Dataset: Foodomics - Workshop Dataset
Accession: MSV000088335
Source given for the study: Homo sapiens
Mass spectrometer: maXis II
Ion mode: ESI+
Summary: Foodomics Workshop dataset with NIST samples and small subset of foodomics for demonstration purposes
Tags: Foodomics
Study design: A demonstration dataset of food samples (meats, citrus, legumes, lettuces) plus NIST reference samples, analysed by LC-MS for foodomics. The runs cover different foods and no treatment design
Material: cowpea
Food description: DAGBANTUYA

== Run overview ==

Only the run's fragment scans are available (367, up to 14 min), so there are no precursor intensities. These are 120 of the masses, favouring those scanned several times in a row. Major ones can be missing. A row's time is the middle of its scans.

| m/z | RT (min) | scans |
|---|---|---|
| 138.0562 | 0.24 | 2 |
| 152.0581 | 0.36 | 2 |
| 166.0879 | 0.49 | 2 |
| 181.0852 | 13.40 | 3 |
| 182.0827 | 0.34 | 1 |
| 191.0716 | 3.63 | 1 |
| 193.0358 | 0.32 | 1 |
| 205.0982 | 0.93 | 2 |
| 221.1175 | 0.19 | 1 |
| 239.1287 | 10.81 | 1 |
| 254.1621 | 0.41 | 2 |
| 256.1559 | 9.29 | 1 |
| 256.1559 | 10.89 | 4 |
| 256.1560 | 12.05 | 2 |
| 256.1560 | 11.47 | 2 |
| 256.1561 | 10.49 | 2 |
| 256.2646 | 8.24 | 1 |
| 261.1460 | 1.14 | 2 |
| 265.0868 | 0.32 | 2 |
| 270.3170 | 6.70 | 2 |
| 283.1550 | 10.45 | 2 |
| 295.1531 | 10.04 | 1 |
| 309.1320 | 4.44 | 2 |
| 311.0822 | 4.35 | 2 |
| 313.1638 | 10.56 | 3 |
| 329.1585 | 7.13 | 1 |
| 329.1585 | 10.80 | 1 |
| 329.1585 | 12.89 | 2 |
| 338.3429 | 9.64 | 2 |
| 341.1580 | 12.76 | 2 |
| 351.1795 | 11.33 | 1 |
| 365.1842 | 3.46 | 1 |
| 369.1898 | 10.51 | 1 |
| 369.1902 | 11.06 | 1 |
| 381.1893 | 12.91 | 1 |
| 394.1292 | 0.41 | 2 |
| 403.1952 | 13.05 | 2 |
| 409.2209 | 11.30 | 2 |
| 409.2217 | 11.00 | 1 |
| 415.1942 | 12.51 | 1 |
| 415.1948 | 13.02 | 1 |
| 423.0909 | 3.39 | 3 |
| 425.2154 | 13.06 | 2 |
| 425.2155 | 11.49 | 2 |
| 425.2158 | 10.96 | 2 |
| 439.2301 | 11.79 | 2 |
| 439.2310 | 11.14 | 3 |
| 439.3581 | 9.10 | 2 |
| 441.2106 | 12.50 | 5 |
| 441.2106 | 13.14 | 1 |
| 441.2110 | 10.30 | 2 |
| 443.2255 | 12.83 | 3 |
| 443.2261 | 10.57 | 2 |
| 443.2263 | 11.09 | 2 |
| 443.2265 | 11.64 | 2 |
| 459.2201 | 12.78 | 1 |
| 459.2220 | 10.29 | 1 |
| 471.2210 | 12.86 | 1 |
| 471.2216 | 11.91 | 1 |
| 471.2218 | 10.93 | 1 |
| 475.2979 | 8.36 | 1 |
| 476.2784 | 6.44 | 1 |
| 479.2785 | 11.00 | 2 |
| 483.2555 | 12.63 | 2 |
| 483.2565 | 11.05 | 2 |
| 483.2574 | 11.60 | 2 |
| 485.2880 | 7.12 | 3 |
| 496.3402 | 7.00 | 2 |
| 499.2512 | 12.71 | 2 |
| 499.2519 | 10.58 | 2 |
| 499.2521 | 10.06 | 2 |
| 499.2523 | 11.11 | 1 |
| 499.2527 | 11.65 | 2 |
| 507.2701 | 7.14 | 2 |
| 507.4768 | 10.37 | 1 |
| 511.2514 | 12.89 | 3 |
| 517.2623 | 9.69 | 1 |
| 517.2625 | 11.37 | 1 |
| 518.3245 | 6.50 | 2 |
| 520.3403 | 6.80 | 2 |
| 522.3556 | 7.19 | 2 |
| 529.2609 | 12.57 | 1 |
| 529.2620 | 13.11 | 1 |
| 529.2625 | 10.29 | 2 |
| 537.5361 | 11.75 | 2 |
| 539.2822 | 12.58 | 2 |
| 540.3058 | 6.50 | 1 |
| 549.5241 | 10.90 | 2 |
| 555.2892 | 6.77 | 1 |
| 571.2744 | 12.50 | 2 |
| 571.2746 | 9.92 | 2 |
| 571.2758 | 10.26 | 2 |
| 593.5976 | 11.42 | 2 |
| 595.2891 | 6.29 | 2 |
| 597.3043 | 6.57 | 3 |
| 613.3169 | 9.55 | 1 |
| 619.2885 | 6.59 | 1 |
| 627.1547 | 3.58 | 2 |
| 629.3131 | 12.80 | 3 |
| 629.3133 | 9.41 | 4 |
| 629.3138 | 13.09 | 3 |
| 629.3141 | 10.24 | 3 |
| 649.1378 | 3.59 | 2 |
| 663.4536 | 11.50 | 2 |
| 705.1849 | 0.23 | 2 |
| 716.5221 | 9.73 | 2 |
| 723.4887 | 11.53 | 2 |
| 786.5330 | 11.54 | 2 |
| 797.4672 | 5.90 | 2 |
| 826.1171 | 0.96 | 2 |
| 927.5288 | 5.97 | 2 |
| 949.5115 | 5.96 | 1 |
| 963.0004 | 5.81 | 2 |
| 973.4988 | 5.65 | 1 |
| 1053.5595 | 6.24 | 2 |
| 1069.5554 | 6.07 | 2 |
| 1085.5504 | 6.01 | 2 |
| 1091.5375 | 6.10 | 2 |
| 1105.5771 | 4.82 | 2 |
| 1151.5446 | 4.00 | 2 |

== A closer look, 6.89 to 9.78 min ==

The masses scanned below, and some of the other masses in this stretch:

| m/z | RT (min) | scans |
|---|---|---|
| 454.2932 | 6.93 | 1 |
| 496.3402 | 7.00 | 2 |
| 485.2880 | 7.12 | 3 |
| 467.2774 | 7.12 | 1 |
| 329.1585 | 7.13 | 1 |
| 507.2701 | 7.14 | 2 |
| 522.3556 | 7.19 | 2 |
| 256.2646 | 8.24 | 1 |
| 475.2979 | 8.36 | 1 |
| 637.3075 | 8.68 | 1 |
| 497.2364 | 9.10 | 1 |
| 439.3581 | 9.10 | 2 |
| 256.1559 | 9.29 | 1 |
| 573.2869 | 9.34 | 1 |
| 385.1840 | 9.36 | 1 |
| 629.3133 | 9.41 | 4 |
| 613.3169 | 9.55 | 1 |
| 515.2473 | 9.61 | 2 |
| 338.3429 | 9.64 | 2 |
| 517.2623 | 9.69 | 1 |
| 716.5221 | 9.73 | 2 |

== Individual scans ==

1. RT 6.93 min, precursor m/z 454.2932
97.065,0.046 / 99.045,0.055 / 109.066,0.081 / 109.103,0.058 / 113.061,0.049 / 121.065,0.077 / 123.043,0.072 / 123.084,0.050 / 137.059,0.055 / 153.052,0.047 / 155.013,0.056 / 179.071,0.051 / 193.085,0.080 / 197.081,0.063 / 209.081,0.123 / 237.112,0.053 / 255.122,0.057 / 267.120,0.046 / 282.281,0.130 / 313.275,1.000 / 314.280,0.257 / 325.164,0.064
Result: Level 3: LPE 16:0 | C21H44NO7P | [M+H]+.
Peak formulas, by exact mass: 97.065: C6H9O+; 99.045: C5H7O2+; 109.066: C7H9O+; 109.103: C8H13+; 113.061: C6H9O2+; 121.065: C8H9O+; 282.281: C18H36NO+; 313.275: C19H37O3+

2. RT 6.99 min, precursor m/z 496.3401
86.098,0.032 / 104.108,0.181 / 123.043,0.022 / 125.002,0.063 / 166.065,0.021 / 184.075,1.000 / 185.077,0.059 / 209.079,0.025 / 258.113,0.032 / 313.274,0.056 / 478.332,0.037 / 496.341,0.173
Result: LPC 16:0, C24H50NO7P, [M+H]+; lysophosphatidylcholine by its class-specific fragments. The spectrum gives chain length, not branching or attachment site.
Peak formulas, by exact mass: 104.108: C5H14NO+; 125.002: C2H6O4P+; 184.075: C5H15NO4P+; 313.274: C19H37O3+; 496.341: C24H51NO7P+ (precursor)

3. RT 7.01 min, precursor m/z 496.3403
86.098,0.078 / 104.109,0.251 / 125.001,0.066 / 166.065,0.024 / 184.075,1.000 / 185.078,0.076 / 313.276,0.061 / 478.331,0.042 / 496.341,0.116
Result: Level 3: LPC 16:0 | C24H50NO7P | [M+H]+.
Peak formulas, by exact mass: 86.098: C5H12N+; 104.109: C5H14NO+; 125.001: C2H6O4P+; 184.075: C5H15NO4P+; 313.276: C19H37O3+; 478.331: C24H49NO6P+; 496.341: C24H51NO7P+ (precursor)

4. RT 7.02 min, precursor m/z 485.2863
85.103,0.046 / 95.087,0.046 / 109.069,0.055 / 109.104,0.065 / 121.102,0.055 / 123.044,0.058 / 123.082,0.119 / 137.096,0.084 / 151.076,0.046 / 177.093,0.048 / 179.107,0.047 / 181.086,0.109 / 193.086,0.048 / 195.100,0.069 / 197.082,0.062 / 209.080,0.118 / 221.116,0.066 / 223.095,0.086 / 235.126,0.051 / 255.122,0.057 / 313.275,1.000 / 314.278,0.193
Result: Tentatively the lipid LPG 16:0 (C22H45O9P, [M+H]+).
Peak formulas, by exact mass: 85.103: C6H13+; 95.087: C7H11+; 109.104: C8H13+; 121.102: C9H13+; 137.096: C9H13O+; 151.076: C9H11O2+; 177.093: C11H13O2+; 181.086: C10H13O3+; 193.086: C11H13O3+; 313.275: C19H37O3+

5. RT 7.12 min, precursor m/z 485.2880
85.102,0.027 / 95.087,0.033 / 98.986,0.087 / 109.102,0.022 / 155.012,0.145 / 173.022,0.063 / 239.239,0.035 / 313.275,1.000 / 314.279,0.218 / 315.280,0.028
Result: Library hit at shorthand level: LPG 16:0 | C22H45O9P | [M+H]+. (lysophosphatidylglycerol).
Peak formulas, by exact mass: 109.102: C8H13+; 155.012: C3H8O5P+; 173.022: C3H10O6P+; 239.239: C16H31O+; 313.275: C19H37O3+

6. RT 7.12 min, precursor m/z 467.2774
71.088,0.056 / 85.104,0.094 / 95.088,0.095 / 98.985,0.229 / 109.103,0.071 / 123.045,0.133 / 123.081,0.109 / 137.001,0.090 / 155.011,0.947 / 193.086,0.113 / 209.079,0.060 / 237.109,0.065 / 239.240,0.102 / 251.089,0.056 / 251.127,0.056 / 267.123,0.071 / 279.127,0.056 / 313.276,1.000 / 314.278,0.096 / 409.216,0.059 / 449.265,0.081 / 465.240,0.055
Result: Elutes with scan 5, and the two masses fit one molecule, C22H45O9P, as [M+H]+ there and [M+H-H2O]+ here. So this ion is probably C22H44O8P+.
Peak formulas, by exact mass: 71.088: C5H11+; 98.985: H4O4P+; 109.103: C8H13+; 137.001: C3H6O4P+; 155.011: C3H8O5P+; 193.086: C11H13O3+; 239.240: C16H31O+; 251.127: C14H19O4+; 313.276: C19H37O3+

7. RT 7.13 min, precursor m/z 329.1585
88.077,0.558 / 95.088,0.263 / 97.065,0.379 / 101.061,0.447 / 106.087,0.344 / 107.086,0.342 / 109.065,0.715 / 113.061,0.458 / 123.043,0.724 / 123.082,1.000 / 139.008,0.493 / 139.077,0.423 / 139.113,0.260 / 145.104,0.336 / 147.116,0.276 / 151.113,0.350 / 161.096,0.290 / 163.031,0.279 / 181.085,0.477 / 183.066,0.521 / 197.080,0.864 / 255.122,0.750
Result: Low-mass fragments fit 106.087 C4H12NO2+, 95.088 C7H11+, 88.077 C4H10NO+.

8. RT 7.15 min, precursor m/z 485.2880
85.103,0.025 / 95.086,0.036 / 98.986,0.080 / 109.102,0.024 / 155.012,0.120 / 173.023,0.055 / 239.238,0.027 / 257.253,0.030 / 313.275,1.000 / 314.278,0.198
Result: LPG 16:0, C22H45O9P, [M+H]+ (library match). Compound class: lysophosphatidylglycerol.
Peak formulas, by exact mass: 109.102: C8H13+; 155.012: C3H8O5P+; 173.023: C3H10O6P+; 239.238: C16H31O+; 313.275: C19H37O3+

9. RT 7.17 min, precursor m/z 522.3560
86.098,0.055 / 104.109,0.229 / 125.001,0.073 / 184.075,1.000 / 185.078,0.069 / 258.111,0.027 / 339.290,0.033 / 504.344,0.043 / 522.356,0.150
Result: Lipid: LPC 18:1 (C26H52NO7P, [M+H]+).
Peak formulas, by exact mass: 86.098: C5H12N+; 104.109: C5H14NO+; 125.001: C2H6O4P+; 184.075: C5H15NO4P+; 504.344: C26H51NO6P+; 522.356: C26H53NO7P+ (precursor)

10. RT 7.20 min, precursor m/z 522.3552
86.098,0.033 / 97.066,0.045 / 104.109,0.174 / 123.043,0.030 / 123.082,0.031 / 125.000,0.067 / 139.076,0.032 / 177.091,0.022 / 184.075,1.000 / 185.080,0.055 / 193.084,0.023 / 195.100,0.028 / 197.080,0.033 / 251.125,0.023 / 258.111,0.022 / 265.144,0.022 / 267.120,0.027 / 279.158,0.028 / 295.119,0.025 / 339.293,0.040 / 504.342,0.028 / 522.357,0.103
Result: lysophosphatidylcholine; LPC 18:1; C26H52NO7P; [M+H]+.
Peak formulas, by exact mass: 97.066: C6H9O+; 104.109: C5H14NO+; 125.000: C2H6O4P+; 184.075: C5H15NO4P+; 339.293: C21H39O3+; 522.357: C26H53NO7P+ (precursor)

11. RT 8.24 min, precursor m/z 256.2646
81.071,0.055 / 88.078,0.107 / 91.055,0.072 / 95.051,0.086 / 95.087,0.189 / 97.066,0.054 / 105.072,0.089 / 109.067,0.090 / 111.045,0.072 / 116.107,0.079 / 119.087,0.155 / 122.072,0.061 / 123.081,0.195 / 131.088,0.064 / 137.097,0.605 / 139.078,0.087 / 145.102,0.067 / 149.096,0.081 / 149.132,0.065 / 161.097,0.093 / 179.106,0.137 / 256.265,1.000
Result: Ion formula probably C16H34NO+.

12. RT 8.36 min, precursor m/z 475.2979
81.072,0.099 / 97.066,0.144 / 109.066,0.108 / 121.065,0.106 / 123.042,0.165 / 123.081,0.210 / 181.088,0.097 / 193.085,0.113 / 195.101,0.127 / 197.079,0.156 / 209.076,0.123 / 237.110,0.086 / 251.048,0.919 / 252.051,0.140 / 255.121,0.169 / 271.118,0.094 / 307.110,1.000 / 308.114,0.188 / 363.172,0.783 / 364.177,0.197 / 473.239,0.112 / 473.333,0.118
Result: Ion C28H44O4P+, likely [M+H]+ of C28H43O4P; structure open.
Chance of each structure for C28H43O4P [M+H]+: bis(2,4-ditert-butylphenyl) hydrogen phosphate, CC(C)(C)c1ccc(OP(=O)(O)Oc2ccc(C(C)(C)C)cc2C(C)(C)C)c(C(C)(C)C)c1, p=0.44; bis(2,6-ditert-butylphenyl) hydrogen phosphate, CC(C)(C)c1cccc(C(C)(C)C)c1OP(=O)(O)Oc1c(C(C)(C)C)cccc1C(C)(C)C, p=0.07; bis(4-tert-butylphenyl) 2-ethylhexyl phosphate, CCCCC(CC)COP(=O)(Oc1ccc(C(C)(C)C)cc1)Oc1ccc(C(C)(C)C)cc1, p=0.04; CC(C)(C)CC(C)(C)c1ccc(OP(=O)(O)Oc2ccc(C(C)(C)CC(C)(C)C)cc2)cc1, p=0.03; none of these, p=0.42
Peak formulas, by exact mass: 81.072: C6H9+; 97.066: C6H9O+; 109.066: C7H9O+; 121.065: C8H9O+; 251.048: C12H12O4P+; 307.110: C16H20O4P+; 363.172: C20H28O4P+

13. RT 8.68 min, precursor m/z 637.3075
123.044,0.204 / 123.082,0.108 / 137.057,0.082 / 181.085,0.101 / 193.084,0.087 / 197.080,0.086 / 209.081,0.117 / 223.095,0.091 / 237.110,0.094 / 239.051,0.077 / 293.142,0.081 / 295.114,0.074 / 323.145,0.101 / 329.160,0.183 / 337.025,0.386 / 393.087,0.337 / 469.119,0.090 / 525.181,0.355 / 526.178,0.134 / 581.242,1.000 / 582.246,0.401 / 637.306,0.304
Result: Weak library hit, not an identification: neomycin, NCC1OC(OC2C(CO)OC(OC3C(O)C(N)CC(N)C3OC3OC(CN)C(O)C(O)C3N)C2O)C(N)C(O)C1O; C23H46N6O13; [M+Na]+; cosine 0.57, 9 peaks.

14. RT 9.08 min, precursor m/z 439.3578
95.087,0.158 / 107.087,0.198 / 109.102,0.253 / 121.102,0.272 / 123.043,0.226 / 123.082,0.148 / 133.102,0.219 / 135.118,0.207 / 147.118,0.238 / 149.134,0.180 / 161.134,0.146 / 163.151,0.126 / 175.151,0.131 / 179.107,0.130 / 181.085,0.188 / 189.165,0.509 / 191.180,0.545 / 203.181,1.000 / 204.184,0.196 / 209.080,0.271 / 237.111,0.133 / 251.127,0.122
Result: The ion is C30H47O2+. Likely class: Prenol lipids.
Peak formulas, by exact mass: 95.087: C7H11+; 107.087: C8H11+; 109.102: C8H13+; 121.102: C9H13+; 133.102: C10H13+; 135.118: C10H15+; 147.118: C11H15+; 149.134: C11H17+; 161.134: C12H17+; 163.151: C12H19+; 175.151: C13H19+; 189.165: C14H21+; 191.180: C14H23+; 203.181: C15H23+

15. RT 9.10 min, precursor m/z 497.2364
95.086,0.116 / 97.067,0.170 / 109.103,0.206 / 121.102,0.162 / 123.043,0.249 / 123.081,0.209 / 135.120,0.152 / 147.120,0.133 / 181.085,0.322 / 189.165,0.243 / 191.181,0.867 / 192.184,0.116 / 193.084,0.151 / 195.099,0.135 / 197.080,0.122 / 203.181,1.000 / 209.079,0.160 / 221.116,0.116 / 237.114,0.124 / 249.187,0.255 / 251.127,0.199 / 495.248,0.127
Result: Low-mass fragments fit 135.120 C10H15+, 109.103 C8H13+.

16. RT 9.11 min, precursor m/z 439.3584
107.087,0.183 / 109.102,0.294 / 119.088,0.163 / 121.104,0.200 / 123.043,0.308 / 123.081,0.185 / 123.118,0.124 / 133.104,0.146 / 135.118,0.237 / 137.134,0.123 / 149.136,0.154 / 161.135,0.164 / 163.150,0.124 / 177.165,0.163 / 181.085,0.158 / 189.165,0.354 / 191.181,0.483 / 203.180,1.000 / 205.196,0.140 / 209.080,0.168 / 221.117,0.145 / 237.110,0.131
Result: The ion is C30H47O2+. Likely class: Prenol lipids.
Peak formulas, by exact mass: 107.087: C8H11+; 109.102: C8H13+; 119.088: C9H11+; 121.104: C9H13+; 123.118: C9H15+; 133.104: C10H13+; 135.118: C10H15+; 137.134: C10H17+; 149.136: C11H17+; 161.135: C12H17+; 163.150: C12H19+; 177.165: C13H21+; 189.165: C14H21+; 191.181: C14H23+; 203.180: C15H23+; 205.196: C15H25+

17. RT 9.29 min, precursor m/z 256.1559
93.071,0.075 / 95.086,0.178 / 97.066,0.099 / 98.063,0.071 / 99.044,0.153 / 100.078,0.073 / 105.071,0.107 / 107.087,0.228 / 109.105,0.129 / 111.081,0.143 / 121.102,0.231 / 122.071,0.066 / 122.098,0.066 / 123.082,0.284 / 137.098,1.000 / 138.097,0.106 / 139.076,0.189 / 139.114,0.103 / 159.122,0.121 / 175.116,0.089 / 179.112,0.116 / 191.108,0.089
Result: Low-mass fragments fit 122.098 C8H12N+, 98.063 C5H8NO+. Ranked ion formulas (unconfirmed): C13H22NO4+ 0.48.

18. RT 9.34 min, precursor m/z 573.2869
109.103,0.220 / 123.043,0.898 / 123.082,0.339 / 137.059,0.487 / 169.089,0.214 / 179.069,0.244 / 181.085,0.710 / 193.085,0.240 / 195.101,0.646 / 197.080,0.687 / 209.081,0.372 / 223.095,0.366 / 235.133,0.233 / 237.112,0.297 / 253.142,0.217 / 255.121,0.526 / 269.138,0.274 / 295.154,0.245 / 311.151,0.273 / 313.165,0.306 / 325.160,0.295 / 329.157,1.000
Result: Low-mass fragments fit 109.103 C8H13+. Ranked ion formulas (unconfirmed): C33H42NaO7+ 0.09.

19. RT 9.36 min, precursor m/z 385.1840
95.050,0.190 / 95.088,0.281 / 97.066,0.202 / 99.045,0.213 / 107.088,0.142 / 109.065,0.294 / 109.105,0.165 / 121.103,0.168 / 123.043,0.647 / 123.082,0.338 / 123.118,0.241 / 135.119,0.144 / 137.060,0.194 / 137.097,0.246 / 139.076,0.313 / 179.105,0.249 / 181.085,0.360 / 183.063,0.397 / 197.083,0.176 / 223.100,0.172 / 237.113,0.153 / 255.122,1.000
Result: Low-mass fragments fit 135.119 C10H15+, 107.088 C8H11+, 95.088 C7H11+.

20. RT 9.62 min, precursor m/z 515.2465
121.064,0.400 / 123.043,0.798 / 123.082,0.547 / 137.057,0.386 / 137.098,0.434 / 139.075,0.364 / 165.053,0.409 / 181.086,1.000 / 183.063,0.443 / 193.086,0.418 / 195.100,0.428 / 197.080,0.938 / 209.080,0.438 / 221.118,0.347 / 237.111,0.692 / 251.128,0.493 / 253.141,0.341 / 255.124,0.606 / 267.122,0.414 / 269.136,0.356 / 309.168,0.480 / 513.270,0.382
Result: No annotation.

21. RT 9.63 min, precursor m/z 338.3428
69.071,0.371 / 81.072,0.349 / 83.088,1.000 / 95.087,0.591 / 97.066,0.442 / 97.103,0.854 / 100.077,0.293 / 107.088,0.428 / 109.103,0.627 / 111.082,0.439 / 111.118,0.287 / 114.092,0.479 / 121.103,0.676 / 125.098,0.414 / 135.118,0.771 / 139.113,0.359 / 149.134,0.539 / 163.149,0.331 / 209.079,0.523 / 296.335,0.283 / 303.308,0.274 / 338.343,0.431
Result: Ion C22H44NO+, likely [M+H]+ of C22H43NO; structure open. Likely class: Fatty Acyls.
Peak formulas, by exact mass: 69.071: C5H9+; 81.072: C6H9+; 83.088: C6H11+; 95.087: C7H11+; 97.066: C6H9O+; 97.103: C7H13+; 100.077: C5H10NO+; 107.088: C8H11+; 109.103: C8H13+; 111.082: C7H11O+; 111.118: C8H15+; 114.092: C6H12NO+; 121.103: C9H13+; 125.098: C8H13O+; 135.118: C10H15+; 139.113: C9H15O+; 149.134: C11H17+; 163.149: C12H19+; 296.335: C20H42N+; 303.308: C22H39+; 338.343: C22H44NO+ (precursor)

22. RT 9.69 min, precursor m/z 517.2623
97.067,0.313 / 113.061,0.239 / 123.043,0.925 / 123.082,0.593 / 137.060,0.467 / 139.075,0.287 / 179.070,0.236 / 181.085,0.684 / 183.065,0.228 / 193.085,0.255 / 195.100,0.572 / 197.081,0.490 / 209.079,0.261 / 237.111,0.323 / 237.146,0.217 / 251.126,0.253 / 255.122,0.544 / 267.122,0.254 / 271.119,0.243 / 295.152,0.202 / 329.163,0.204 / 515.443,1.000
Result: Not annotated.

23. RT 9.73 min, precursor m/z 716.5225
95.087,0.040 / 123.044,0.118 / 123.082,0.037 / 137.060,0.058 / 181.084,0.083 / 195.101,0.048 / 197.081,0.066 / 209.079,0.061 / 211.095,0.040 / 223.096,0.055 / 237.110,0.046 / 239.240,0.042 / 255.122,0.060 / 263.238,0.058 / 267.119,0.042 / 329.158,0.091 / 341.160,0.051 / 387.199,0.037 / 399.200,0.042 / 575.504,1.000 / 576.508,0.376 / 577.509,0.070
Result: Fragments are those of a phosphatidylethanolamine. Mass fits PE 34:2, C39H74NO8P, as [M+H]+.
Peak formulas, by exact mass: 95.087: C7H11+; 223.096: C12H15O4+; 239.240: C16H31O+; 263.238: C18H31O+

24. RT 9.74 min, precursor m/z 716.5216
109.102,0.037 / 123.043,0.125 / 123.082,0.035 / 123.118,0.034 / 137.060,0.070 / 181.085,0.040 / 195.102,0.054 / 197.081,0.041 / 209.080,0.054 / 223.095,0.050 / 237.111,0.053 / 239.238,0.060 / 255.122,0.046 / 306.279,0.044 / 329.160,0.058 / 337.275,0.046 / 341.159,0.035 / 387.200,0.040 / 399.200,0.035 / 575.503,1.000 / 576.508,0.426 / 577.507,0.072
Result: PE 34:2, C39H74NO8P, [M+H]+; phosphatidylethanolamine by its class-specific fragments.
Peak formulas, by exact mass: 239.238: C16H31O+; 306.279: C20H36NO+; 337.275: C21H37O3+

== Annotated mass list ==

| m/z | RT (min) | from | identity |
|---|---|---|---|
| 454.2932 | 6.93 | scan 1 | LPE 16:0, C21H44NO7P [M+H]+ |
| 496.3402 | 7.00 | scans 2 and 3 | LPC 16:0, C24H50NO7P [M+H]+ |
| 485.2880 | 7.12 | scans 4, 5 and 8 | putatively LPG 16:0, C22H45O9P [M+H]+ |
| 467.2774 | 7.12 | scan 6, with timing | probably [M+H-H2O]+ of the molecule that gives 485.2880 (putatively LPG 16:0) |
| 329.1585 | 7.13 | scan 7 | no label |
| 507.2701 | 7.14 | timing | probably [M+Na]+ of the molecule that gives 485.2880 (putatively LPG 16:0) |
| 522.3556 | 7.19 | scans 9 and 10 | LPC 18:1, C26H52NO7P [M+H]+ |
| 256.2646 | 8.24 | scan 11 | tentatively C16H34NO+ |
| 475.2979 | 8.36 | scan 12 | probably C28H43O4P [M+H]+ |
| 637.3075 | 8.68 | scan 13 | no label |
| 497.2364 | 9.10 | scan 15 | no label |
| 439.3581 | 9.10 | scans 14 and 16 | C30H47O2+ |
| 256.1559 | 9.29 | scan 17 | no label |
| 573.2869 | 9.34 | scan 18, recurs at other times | no label (perhaps background, or a peak's tail) |
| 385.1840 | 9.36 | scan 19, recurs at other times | no label (perhaps background, or a peak's tail) |
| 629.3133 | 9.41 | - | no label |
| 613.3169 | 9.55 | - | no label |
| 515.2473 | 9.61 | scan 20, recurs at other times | no label (perhaps background, or a peak's tail) |
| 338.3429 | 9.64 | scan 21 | probably C22H43NO [M+H]+ |
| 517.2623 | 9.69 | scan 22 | no label |
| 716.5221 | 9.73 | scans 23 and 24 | PE 34:2, C39H74NO8P [M+H]+ |

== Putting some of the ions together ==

- At 7.12 min, 3 masses probably come from one molecule, putatively LPG 16:0 (C22H45O9P): 485.2880 [M+H]+, 507.2701 [M+Na]+ and 467.2774 [M+H-H2O]+.